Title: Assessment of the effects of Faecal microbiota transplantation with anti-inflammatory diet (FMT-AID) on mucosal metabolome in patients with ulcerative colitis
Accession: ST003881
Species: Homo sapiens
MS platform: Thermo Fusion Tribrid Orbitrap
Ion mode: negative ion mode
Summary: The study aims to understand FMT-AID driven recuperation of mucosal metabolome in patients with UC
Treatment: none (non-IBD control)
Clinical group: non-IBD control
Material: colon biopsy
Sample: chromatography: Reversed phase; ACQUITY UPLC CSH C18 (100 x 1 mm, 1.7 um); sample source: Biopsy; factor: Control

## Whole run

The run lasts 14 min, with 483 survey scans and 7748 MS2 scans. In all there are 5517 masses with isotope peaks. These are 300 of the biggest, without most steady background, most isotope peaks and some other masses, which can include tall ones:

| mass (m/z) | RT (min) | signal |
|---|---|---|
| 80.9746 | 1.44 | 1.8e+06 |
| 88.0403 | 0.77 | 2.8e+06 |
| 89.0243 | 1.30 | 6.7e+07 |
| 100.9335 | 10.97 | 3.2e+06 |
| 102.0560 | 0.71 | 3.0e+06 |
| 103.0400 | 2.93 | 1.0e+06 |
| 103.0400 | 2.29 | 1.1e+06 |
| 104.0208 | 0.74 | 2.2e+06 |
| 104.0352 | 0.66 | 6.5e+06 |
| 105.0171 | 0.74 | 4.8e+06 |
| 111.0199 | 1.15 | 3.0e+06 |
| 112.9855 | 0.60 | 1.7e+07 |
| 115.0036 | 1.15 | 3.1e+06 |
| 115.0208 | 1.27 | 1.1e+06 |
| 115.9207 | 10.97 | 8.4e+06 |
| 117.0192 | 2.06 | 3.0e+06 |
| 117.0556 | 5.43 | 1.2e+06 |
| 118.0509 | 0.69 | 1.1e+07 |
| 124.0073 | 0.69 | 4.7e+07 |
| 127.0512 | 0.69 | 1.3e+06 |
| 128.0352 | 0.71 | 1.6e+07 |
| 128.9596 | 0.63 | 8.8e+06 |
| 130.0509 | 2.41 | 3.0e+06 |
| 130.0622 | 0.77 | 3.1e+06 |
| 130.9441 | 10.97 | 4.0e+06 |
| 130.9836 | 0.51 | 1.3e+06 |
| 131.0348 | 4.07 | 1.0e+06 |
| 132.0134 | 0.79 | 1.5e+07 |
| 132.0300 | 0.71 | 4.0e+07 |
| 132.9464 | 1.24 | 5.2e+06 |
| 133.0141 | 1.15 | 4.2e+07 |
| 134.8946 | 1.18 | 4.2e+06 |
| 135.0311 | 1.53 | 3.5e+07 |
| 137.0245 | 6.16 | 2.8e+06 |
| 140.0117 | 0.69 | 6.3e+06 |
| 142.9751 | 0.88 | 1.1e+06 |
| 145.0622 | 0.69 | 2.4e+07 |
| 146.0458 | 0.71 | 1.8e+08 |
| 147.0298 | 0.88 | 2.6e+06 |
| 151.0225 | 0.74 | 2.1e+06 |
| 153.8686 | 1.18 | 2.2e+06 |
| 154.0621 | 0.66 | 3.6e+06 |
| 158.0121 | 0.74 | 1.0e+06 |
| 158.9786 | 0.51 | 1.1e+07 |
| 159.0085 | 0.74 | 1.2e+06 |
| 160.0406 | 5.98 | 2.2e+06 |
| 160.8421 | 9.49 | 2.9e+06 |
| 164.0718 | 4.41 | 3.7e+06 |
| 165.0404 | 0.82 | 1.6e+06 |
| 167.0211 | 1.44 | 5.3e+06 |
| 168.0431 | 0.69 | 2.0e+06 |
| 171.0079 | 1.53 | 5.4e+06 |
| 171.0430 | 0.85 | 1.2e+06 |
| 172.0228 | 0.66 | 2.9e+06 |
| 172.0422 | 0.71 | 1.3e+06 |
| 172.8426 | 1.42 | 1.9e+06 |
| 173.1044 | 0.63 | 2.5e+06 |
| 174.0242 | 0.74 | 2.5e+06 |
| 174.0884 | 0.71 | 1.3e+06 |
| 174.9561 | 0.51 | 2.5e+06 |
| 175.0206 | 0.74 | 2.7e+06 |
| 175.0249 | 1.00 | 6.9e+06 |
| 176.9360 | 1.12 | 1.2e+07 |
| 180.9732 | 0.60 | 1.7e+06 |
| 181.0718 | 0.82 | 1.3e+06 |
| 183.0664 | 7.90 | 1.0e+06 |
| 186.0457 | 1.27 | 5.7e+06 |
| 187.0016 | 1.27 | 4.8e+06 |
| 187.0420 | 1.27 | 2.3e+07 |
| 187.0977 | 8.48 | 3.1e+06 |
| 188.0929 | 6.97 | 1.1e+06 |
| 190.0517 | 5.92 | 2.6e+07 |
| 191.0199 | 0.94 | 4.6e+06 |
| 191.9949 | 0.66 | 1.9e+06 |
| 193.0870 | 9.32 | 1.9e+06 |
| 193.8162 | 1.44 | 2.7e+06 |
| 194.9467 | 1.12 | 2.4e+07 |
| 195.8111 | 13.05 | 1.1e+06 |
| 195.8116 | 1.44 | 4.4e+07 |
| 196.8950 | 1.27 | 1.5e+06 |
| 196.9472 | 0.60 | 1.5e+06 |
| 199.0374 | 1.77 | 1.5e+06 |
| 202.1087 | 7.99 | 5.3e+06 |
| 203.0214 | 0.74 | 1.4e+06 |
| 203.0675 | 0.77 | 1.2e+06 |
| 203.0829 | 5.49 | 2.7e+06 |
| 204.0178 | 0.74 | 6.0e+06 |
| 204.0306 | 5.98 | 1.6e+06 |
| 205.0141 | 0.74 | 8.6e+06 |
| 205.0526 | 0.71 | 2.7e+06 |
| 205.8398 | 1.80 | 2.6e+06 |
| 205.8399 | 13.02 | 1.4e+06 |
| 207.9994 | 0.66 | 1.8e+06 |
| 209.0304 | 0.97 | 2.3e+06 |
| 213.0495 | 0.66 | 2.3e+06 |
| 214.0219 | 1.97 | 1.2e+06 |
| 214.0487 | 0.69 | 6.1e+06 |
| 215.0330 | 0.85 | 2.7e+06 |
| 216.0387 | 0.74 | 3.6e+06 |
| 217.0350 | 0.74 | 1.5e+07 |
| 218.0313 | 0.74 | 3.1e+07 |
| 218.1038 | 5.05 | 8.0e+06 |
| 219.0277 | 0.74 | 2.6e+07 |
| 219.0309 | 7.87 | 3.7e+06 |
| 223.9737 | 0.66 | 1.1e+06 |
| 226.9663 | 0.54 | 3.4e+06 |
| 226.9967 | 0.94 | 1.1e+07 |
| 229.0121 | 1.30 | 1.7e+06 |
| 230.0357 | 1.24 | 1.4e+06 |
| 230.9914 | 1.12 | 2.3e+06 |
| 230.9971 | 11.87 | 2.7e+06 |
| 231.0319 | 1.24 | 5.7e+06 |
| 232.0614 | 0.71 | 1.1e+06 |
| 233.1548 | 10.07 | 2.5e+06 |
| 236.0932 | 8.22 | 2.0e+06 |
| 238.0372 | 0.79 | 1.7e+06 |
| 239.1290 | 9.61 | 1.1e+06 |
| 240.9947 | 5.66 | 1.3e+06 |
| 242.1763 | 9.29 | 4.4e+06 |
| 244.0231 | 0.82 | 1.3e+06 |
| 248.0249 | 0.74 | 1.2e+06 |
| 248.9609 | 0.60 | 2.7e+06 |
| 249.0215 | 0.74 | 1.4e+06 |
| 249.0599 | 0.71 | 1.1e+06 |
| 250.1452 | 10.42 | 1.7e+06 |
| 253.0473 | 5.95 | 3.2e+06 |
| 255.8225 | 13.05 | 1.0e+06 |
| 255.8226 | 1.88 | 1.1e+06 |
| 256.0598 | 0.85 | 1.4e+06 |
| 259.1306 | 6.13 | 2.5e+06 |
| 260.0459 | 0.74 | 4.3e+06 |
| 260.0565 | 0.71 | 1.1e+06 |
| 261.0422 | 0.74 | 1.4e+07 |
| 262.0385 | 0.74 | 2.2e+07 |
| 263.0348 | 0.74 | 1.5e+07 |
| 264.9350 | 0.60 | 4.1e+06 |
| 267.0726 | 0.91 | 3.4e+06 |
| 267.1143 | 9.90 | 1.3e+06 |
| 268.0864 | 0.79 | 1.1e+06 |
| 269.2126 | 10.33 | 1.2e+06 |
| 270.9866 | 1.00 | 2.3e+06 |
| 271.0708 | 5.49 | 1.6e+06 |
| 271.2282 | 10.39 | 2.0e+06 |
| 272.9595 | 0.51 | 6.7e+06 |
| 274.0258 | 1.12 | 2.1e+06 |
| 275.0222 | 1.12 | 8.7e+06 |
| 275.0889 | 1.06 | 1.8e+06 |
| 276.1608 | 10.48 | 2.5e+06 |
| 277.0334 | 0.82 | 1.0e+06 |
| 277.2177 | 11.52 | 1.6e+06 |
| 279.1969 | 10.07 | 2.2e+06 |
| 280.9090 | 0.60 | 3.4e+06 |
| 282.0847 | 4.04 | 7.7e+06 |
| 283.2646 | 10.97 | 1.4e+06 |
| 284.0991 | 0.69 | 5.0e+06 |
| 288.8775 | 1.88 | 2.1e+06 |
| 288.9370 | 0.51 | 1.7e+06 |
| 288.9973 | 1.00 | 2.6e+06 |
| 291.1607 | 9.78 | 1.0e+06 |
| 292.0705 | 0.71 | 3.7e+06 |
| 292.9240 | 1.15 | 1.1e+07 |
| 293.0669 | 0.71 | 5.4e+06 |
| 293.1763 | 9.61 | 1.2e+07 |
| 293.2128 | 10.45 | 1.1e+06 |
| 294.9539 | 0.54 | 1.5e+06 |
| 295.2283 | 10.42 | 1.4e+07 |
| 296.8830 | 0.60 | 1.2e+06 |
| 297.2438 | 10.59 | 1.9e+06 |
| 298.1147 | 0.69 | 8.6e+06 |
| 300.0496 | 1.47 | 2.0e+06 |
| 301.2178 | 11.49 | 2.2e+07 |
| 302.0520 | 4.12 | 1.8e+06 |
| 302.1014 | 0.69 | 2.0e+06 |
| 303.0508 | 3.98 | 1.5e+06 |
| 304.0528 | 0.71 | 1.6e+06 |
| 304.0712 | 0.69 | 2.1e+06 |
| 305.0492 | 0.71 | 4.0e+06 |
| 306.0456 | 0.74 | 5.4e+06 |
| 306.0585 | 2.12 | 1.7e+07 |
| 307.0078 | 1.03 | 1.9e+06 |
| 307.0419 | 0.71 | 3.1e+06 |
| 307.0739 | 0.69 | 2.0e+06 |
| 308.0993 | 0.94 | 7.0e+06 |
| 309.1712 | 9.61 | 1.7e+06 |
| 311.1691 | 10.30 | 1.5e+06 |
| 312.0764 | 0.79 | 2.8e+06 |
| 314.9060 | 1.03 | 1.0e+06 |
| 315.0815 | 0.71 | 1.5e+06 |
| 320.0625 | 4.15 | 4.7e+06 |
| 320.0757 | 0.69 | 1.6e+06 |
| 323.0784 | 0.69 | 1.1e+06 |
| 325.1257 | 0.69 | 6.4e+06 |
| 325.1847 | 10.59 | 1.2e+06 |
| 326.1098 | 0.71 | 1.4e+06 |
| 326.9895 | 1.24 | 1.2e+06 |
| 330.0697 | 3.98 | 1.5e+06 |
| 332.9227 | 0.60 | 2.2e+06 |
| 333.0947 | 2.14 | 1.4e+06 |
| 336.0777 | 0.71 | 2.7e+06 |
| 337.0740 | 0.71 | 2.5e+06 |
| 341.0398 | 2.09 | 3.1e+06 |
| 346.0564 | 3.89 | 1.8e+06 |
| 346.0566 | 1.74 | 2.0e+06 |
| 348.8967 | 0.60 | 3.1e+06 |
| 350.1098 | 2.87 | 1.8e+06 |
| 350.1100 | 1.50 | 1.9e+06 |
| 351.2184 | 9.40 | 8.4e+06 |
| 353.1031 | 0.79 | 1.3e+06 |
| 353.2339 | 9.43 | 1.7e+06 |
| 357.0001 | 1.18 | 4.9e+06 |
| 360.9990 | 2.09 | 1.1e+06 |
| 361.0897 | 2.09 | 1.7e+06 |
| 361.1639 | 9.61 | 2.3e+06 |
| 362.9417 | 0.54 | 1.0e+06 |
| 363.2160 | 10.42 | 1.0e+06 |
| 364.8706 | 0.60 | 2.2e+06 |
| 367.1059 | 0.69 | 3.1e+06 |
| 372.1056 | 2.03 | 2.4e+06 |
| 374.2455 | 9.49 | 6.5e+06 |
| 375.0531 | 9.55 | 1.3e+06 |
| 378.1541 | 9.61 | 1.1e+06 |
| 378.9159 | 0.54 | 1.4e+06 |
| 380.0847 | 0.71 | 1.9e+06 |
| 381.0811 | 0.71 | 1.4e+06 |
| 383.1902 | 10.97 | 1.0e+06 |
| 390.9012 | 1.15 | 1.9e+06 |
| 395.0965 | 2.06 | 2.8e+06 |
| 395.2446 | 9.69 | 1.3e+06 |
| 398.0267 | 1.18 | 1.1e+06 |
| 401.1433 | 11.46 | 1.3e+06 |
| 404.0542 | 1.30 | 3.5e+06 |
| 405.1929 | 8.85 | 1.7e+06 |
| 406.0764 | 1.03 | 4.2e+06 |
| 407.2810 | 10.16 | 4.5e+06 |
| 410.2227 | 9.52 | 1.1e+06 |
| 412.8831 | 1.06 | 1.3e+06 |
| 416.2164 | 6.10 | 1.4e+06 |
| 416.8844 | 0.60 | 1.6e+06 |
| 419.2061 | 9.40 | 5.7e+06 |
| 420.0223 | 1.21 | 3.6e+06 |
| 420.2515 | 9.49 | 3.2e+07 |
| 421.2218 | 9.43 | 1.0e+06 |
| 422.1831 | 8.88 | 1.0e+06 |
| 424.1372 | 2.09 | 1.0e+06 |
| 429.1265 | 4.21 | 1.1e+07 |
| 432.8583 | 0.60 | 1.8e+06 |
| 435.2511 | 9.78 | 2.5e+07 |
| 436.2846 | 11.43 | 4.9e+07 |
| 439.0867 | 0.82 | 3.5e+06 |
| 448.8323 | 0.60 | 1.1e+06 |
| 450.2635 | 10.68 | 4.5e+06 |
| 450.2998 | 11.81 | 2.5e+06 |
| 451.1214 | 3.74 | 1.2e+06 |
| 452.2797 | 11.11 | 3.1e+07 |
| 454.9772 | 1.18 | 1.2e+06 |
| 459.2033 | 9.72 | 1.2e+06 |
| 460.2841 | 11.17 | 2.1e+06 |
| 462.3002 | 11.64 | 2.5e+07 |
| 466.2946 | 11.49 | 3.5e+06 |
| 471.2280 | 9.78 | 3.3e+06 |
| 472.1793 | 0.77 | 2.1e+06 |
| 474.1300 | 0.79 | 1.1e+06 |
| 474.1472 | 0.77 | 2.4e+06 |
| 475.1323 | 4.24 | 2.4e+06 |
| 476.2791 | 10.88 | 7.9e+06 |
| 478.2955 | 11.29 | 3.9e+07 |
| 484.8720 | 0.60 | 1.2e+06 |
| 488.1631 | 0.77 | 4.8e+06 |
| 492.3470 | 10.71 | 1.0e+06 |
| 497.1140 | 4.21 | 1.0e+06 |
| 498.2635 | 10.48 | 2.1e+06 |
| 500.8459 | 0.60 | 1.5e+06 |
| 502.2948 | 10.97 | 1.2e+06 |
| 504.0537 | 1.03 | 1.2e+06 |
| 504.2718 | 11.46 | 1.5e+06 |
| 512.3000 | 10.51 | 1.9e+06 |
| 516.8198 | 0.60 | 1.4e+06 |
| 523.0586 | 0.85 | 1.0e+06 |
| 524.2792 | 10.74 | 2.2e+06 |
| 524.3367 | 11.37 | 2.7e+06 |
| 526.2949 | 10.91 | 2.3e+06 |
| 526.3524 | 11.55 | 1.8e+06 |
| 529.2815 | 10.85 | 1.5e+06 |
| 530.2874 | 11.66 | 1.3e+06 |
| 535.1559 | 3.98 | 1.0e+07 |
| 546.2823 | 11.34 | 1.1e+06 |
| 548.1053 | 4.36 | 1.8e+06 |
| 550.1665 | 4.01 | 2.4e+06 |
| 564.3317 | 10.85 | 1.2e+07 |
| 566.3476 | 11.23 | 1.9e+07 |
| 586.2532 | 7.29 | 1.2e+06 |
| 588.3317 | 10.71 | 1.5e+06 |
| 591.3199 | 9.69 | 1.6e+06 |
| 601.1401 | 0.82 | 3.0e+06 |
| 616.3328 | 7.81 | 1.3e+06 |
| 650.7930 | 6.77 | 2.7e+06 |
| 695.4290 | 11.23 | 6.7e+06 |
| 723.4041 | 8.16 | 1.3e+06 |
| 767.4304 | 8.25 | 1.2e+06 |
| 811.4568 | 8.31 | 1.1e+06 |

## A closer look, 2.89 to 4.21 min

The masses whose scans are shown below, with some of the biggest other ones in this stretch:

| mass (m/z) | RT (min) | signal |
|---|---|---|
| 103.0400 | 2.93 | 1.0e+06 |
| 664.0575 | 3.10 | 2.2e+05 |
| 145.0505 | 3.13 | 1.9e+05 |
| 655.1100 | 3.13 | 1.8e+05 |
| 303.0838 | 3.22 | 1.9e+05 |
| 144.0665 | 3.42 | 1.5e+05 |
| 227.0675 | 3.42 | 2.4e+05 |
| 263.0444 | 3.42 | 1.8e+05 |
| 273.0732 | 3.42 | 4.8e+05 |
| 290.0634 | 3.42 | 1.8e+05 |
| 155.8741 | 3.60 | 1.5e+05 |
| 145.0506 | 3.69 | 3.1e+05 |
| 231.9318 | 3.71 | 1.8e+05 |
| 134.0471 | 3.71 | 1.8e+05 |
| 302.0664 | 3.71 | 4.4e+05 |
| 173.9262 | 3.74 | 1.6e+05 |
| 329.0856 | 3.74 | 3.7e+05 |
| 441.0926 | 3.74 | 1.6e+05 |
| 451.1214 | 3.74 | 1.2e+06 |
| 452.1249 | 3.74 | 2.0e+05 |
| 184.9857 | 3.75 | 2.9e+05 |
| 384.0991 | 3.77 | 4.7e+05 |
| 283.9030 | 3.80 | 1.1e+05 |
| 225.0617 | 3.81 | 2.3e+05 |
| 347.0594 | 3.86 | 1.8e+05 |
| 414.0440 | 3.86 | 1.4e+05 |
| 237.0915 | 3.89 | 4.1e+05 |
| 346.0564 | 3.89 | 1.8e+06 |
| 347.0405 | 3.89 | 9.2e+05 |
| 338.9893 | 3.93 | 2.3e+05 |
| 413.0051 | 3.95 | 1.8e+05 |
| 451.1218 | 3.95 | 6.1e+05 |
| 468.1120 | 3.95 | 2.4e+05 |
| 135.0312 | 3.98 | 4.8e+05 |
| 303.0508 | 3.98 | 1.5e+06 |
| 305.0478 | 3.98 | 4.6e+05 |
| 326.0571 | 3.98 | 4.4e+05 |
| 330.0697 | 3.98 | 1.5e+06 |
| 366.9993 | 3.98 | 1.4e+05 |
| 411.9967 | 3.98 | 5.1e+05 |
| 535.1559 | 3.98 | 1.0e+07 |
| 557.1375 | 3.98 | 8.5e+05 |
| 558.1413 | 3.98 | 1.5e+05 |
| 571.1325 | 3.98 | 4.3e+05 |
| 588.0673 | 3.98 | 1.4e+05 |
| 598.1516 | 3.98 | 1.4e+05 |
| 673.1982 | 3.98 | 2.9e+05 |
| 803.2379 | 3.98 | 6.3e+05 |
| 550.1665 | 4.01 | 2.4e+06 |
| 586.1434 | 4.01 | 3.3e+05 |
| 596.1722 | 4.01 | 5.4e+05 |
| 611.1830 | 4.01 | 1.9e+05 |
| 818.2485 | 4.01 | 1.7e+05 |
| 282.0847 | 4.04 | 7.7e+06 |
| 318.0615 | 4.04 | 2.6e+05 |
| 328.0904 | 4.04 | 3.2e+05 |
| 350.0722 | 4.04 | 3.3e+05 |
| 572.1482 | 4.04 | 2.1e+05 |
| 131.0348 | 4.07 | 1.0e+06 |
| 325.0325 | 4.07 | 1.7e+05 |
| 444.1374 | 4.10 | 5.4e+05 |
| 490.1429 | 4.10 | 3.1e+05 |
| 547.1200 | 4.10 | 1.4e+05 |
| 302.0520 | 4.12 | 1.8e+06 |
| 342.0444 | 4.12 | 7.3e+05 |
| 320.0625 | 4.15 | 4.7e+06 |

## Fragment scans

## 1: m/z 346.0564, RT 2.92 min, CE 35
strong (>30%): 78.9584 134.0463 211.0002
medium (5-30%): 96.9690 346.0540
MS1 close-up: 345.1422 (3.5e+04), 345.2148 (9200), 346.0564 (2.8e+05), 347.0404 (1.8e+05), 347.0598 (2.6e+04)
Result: Composition C10H13N5O7P-; not identified further.
Peak assignments:
78.9584 = O3P-
96.9690 = H2O4P-
134.0463 = C5H4N5-
211.0002 = C5H8O7P-
346.0540 = C10H13N5O7P- (precursor)

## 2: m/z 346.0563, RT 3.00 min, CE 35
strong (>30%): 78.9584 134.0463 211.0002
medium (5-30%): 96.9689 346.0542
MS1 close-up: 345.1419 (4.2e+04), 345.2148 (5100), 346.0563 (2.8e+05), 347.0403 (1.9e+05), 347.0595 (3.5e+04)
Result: Composition C10H13N5O7P-; not identified further. Likely class: Purine nucleotides.
Peak assignments:
78.9584 = O3P-
96.9689 = H2O4P-
134.0463 = C5H4N5-
211.0002 = C5H8O7P-
346.0542 = C10H13N5O7P- (precursor)

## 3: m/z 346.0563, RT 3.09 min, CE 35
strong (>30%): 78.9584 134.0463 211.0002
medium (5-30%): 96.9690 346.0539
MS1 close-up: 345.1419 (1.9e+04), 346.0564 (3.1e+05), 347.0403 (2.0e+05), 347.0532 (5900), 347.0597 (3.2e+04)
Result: Composition C10H13N5O7P-; not identified further.
Peak assignments:
78.9584 = O3P-
96.9690 = H2O4P-
134.0463 = C5H4N5-
211.0002 = C5H8O7P-
346.0539 = C10H13N5O7P- (precursor)

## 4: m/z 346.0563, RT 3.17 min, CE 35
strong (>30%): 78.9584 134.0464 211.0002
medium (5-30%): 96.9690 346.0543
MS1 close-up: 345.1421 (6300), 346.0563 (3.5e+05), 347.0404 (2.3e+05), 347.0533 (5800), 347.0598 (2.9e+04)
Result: Composition C10H13N5O7P-; not identified further. Likely class: Purine nucleotides.
Peak assignments:
78.9584 = O3P-
96.9690 = H2O4P-
134.0464 = C5H4N5-
211.0002 = C5H8O7P-
346.0543 = C10H13N5O7P- (precursor)

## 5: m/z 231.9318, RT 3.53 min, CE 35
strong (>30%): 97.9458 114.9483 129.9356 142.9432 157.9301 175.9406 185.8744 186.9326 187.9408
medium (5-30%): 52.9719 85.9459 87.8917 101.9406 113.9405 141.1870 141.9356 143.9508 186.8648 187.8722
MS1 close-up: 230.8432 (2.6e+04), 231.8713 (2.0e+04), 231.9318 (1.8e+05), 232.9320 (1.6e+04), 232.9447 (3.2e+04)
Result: Reads as inorganic or metal-containing ion.

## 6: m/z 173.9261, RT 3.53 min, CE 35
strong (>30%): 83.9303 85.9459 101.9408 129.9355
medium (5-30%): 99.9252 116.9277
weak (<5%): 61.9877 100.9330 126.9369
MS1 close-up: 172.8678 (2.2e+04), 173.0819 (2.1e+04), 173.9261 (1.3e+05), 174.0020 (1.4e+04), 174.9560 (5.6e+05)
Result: Reads as inorganic or metal-containing ion.

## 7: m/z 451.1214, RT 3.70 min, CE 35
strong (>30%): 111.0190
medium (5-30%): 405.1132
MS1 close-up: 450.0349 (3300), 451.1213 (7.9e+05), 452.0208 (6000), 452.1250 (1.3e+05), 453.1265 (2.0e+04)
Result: Composition C16H23N2O13-; not identified further.
Peak assignments:
111.0190 = C4H3N2O2-
405.1132 = C15H21N2O11-

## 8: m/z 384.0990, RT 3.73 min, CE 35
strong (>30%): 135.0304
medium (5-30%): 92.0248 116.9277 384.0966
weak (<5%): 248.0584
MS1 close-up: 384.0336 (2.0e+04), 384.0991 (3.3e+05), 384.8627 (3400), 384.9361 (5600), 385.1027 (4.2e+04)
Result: [M-H]- of C14H19N5O6S; best candidate, uncertain: NC(CCSCC1OC(n2cnc3c(O)ncnc32)C(O)C1O)C(=O)O.
Peak assignments:
92.0248 = C4H2N3-
135.0304 = C5H3N4O-
248.0584 = C9H14NO5S-
384.0966 = C14H18N5O6S- (precursor)
Chance of each structure for C14H19N5O6S [M-H]-:
NC(CCSCC1OC(n2cnc3c(O)ncnc32)C(O)C1O)C(=O)O (0.58)
not listed (0.42)

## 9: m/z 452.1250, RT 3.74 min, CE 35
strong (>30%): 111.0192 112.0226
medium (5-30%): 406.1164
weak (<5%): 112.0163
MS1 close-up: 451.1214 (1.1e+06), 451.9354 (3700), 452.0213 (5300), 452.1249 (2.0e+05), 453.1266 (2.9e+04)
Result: Ion C16H23N2O13-, likely [M+HCOO]- of C15H22N2O11; structure open. What was isolated is the M+1 isotope of that ion.

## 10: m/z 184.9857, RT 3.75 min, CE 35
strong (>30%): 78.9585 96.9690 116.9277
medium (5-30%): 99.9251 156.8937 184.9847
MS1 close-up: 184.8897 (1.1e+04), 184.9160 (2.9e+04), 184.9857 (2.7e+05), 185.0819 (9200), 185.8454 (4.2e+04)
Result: Ion C3H6O7P-, likely [M-H]- of C3H7O7P; structure open.
Peak assignments:
78.9585 = O3P-
96.9690 = H2O4P-
184.9847 = C3H6O7P- (precursor)
Chance of each structure for C3H7O7P [M-H]-:
2-phosphoglyceric acid, O=C(O)C(CO)OP(=O)(O)O (0.34)
3-phosphoglyceric acid, O=C(O)C(O)COP(=O)(O)O (0.30)
phosphono 2,3-dihydroxypropanoate, O=C(OP(=O)(O)O)C(O)CO (0.04)
not listed (0.32)

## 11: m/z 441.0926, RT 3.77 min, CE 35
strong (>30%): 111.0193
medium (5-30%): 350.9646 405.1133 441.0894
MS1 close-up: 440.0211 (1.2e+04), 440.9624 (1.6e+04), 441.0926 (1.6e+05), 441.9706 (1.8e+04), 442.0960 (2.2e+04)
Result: Losses from the precursor: HCl to 405.1133.

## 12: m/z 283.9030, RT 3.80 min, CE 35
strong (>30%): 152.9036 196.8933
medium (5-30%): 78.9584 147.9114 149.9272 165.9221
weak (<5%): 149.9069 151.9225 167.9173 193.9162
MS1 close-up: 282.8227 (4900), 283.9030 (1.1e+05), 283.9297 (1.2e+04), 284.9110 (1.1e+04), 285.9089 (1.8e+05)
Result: Reads as inorganic or metal-containing ion.

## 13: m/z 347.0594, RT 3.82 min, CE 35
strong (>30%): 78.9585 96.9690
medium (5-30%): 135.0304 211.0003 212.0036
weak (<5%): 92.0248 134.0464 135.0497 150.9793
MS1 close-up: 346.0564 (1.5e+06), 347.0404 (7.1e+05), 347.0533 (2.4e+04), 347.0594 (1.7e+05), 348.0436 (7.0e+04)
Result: [M-H]- of C10H14N5O7P; probably 3'-AMP, Nc1ncnc2c1ncn2C1OC(CO)C(OP(=O)(O)O)C1O or a near isomer. Likely class: Purine nucleotides. What was isolated is the M+1 isotope of that ion. The spectrum may be mixed.

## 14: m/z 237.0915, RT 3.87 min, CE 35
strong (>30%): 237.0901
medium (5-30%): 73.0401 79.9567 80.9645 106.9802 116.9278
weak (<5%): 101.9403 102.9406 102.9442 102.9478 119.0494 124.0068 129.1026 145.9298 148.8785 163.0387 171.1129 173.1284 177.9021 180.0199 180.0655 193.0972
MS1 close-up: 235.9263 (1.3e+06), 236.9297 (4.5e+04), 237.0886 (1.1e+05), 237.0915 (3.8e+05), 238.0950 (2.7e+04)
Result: Ion C8H17N2O4S-, likely [M-H]- of C8H18N2O4S; structure open.
Peak assignments:
73.0401 = C2H5N2O-
80.9645 = HO3S-
106.9802 = C2H3O3S-
119.0494 = C8H7O-
124.0068 = C2H6NO3S-
129.1026 = C6H13N2O-
171.1129 = C8H15N2O2-
173.1284 = C8H17N2O2-
237.0901 = C8H17N2O4S- (precursor)

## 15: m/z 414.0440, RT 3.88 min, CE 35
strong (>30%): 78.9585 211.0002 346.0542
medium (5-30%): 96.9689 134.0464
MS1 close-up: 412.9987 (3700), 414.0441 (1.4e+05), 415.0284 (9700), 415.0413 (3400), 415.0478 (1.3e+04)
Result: Likely adenosine 5'-monophosphate, Nc1ncnc2c1ncn2C1OC(COP(=O)(O)O)C(O)C1O (C10H14N5O7P, [M-H+HCOONa]-). This ion alone may not settle the call.
Peak assignments:
78.9585 = O3P- metaphosphate
96.9689 = H2O4P- dihydrogen phosphate
346.0542 = C10H13N5O7P-

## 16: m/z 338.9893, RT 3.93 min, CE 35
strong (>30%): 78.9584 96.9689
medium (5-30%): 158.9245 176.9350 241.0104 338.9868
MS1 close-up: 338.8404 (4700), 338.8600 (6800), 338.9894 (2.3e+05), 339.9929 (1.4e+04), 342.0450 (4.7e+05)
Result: Ion C6H13O12P2-, likely [M-H]- of C6H14O12P2; structure open.
Peak assignments:
78.9584 = O3P-
96.9689 = H2O4P-
241.0104 = C6H10O8P-
338.9868 = C6H13O12P2- (precursor)

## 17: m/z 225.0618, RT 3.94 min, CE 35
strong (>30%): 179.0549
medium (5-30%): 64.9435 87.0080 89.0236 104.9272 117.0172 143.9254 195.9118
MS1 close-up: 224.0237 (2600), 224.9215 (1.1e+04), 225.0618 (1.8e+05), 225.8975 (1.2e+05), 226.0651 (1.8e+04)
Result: Composition C7H13O8-; not identified further.
Peak assignments:
87.0080 = C3H3O3-
89.0236 = C3H5O3-
179.0549 = C6H11O6-

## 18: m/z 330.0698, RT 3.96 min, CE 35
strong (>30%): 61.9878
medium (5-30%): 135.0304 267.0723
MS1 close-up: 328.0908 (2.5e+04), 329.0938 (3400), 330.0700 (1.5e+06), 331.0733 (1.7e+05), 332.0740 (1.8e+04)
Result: Level 4: C10H12N5O8-.
Peak assignments:
135.0304 = C5H3N4O-

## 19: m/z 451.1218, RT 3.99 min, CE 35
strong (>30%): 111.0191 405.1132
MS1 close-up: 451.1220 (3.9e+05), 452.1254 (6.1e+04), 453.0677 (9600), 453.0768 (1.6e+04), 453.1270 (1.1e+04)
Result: Composition C16H23N2O13-; not identified further.
Peak assignments:
111.0191 = C4H3N2O2-
405.1132 = C15H21N2O11-

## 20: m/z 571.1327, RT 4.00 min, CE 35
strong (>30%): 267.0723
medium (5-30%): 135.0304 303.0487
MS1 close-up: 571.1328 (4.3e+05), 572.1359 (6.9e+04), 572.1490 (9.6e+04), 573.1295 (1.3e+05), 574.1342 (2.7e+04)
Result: Composition C20H24ClN8O10-; not identified further. This ion alone may not settle the call.
Peak assignments:
135.0304 = C5H3N4O-

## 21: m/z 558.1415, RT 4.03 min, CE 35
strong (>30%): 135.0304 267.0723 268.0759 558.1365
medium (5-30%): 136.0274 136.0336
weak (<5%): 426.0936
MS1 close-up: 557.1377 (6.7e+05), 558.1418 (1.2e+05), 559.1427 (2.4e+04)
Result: Unassigned.

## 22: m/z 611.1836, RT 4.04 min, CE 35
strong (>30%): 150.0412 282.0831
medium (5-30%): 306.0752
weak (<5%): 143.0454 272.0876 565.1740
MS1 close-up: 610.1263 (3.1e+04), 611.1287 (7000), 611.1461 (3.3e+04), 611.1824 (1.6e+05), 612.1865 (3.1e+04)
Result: Unknown.

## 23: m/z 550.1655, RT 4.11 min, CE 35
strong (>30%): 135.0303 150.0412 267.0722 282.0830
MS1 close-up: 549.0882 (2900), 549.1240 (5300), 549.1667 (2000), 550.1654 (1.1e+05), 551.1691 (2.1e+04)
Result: Best ion formula, uncertain: C19H28N5O14-. This ion alone may not settle the call.
Peak assignments:
135.0303 = C5H3N4O-
150.0412 = C5H4N5O-
267.0722 = C10H11N4O5-
282.0830 = C10H12N5O5-

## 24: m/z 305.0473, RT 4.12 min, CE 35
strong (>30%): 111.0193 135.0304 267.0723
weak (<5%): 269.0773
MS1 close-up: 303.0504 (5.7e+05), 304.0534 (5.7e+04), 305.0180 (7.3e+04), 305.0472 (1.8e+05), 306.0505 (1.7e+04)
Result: Likely Inosine, O=c1nc[nH]c2c1ncn2C1OC(CO)C(O)C1O (C10H12N4O5, [M+Cl]-). What was isolated is the M+2 isotope of that ion.

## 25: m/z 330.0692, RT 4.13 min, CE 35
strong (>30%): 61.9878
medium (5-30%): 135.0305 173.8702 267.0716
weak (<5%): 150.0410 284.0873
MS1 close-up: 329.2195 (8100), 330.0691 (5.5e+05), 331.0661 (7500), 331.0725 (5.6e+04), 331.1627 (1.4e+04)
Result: Not annotated.

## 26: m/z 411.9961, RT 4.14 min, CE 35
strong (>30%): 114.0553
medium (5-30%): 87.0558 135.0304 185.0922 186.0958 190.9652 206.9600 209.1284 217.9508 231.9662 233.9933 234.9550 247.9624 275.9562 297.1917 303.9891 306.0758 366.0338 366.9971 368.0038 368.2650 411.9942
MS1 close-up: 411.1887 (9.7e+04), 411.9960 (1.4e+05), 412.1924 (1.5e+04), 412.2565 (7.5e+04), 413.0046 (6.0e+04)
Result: Unassigned.

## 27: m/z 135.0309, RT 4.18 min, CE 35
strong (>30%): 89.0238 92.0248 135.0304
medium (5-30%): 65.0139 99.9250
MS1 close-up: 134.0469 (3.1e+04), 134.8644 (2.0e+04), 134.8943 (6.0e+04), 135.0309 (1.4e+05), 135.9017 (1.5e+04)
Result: Composition C5H3N4O-; not identified further. This scan alone may not settle the call.

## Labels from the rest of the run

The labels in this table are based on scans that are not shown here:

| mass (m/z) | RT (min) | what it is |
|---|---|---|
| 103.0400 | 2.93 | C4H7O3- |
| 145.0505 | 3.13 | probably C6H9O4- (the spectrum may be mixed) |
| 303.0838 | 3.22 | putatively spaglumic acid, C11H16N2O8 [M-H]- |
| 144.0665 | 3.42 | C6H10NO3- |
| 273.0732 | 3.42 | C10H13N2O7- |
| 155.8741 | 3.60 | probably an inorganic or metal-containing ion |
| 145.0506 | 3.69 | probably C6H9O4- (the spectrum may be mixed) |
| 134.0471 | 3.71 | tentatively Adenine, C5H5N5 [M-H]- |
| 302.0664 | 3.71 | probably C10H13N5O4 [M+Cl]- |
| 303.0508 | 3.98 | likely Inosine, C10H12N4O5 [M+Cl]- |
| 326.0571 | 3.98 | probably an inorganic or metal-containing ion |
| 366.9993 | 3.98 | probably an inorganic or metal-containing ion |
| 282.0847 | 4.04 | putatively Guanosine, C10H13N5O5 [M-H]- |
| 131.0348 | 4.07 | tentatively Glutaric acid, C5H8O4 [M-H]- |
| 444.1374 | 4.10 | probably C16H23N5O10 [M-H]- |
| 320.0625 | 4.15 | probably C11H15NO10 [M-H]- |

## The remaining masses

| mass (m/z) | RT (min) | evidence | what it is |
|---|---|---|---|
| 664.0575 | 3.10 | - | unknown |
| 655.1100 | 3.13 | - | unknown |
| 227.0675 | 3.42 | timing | probably [M-H]- of the molecule that gives 273.0732 (C9H12N2O5) |
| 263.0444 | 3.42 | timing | probably [M+Cl]- of the molecule that gives 273.0732 (C9H12N2O5) |
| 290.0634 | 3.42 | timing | probably [M+NO3]- of the molecule that gives 273.0732 (C9H12N2O5) |
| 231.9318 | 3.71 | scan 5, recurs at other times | probably an inorganic or metal-containing ion (perhaps background, or a peak's tail) |
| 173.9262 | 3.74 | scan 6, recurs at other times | probably an inorganic or metal-containing ion (perhaps background, or a peak's tail) |
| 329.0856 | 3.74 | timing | probably [M+NO3]- of the molecule that gives 302.0664 (C10H13N5O4) |
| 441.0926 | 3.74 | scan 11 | unknown |
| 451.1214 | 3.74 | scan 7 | C16H23N2O13- |
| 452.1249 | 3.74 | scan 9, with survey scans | probably an isotope peak of 451.1214 |
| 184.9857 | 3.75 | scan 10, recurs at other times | probably C3H7O7P [M-H]- (perhaps background, or a peak's tail) |
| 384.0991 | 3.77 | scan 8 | tentatively NC(CCSCC1OC(n2cnc3c(O)ncnc32)C(O)C1O)C(=O)O, C14H19N5O6S [M-H]- |
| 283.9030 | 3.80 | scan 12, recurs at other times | probably an inorganic or metal-containing ion (perhaps background, or a peak's tail) |
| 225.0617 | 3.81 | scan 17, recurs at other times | C7H13O8- (perhaps background, or a peak's tail) |
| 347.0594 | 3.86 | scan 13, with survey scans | probably an isotope peak of 346.0564 |
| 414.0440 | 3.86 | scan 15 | likely adenosine 5'-monophosphate, C10H14N5O7P [M-H+HCOONa]- |
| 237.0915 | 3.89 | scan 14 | probably C8H18N2O4S [M-H]- |
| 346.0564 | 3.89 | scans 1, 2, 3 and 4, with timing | probably [M-H]- of the molecule that gives 414.0440 (likely adenosine 5'-monophosphate) |
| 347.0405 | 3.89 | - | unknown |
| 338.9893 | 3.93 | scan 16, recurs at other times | probably C6H14O12P2 [M-H]- (perhaps background, or a peak's tail) |
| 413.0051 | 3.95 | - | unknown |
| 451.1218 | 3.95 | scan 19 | C16H23N2O13- |
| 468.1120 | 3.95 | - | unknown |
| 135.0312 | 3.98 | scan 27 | probably C5H3N4O- |
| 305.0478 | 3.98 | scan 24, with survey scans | probably an isotope peak of 303.0508 |
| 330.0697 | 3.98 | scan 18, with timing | probably [M+NO3]- of the molecule that gives 303.0508 (likely Inosine) |
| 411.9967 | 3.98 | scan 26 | unknown |
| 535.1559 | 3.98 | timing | probably [2M-H]- of the molecule that gives 303.0508 (likely Inosine) |
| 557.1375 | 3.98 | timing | probably [2M+Na-2H]- of the molecule that gives 303.0508 (likely Inosine) |
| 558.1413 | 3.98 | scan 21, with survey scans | probably an isotope peak of 557.1375 |
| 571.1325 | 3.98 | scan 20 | probably C20H24ClN8O10-, which with 598.1516 fits [M+Cl]- of C20H24N8O10 |
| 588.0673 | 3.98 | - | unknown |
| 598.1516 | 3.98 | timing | probably [M+NO3]- of the molecule that gives 571.1325 (C20H24N8O10) |
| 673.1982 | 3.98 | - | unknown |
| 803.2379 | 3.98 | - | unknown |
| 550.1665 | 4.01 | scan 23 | tentatively C19H28N5O14-, which with 596.1722, 586.1434 and 572.1482 fits [M-H]- of C19H29N5O14 |
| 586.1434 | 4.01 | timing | probably [M+Cl]- of the molecule that gives 550.1665 (tentatively C19H29N5O14) |
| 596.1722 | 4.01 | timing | probably [M+HCOO]- of the molecule that gives 550.1665 (tentatively C19H29N5O14) |
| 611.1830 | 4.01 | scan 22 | unknown |
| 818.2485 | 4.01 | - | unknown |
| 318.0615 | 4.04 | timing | probably [M+Cl]- of the molecule that gives 282.0847 (putatively Guanosine) |
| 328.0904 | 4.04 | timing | probably [M+HCOO]- of the molecule that gives 282.0847 (putatively Guanosine) |
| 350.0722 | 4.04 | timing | probably [M-H+HCOONa]- of the molecule that gives 282.0847 (putatively Guanosine) |
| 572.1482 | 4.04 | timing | probably [M+Na-2H]- of the molecule that gives 550.1665 (tentatively C19H29N5O14) |
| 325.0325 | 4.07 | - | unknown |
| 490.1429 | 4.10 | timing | probably [M+HCOO]- of the molecule that gives 444.1374 (C16H23N5O10) |
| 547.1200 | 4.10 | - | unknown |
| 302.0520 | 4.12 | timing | probably [M-H-H2O]- of the molecule that gives 320.0625 (C11H15NO10) |
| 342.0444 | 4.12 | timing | probably [M+Na-2H]- of the molecule that gives 320.0625 (C11H15NO10) |

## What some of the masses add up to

- At 3.42 min, 4 masses probably come from one molecule, C9H12N2O5: 273.0732 [M+HCOO]-, 227.0675 [M-H]-, 263.0444 [M+Cl]- and 290.0634 [M+NO3]-.
- At 3.71 min, 2 masses probably come from one molecule, C10H13N5O4: 302.0664 [M+Cl]- and 329.0856 [M+NO3]-.
- At 3.86 min, 2 masses probably come from one molecule, likely adenosine 5'-monophosphate (C10H14N5O7P): 414.0440 [M-H+HCOONa]- and 346.0564 [M-H]-.
- At 3.98 min, 4 masses probably come from one molecule, likely Inosine (C10H12N4O5): 303.0508 [M+Cl]-, 330.0697 [M+NO3]-, 535.1559 [2M-H]- and 557.1375 [2M+Na-2H]-.
- At 3.98 min, 2 masses probably come from one molecule, C20H24N8O10: 571.1325 [M+Cl]- and 598.1516 [M+NO3]-.
- At 4.01 min, 4 masses probably come from one molecule, C19H29N5O14: 550.1665 [M-H]-, 596.1722 [M+HCOO]-, 586.1434 [M+Cl]- and 572.1482 [M+Na-2H]-.
- At 4.04 min, 4 masses probably come from one molecule, putatively Guanosine (C10H13N5O5): 282.0847 [M-H]-, 328.0904 [M+HCOO]-, 318.0615 [M+Cl]- and 350.0722 [M-H+HCOONa]-.
- At 4.10 min, 2 masses probably come from one molecule, C16H23N5O10: 444.1374 [M-H]- and 490.1429 [M+HCOO]-.
- At 4.15 min, 3 masses probably come from one molecule, C11H15NO10: 320.0625 [M-H]-, 342.0444 [M+Na-2H]- and 302.0520 [M-H-H2O]-.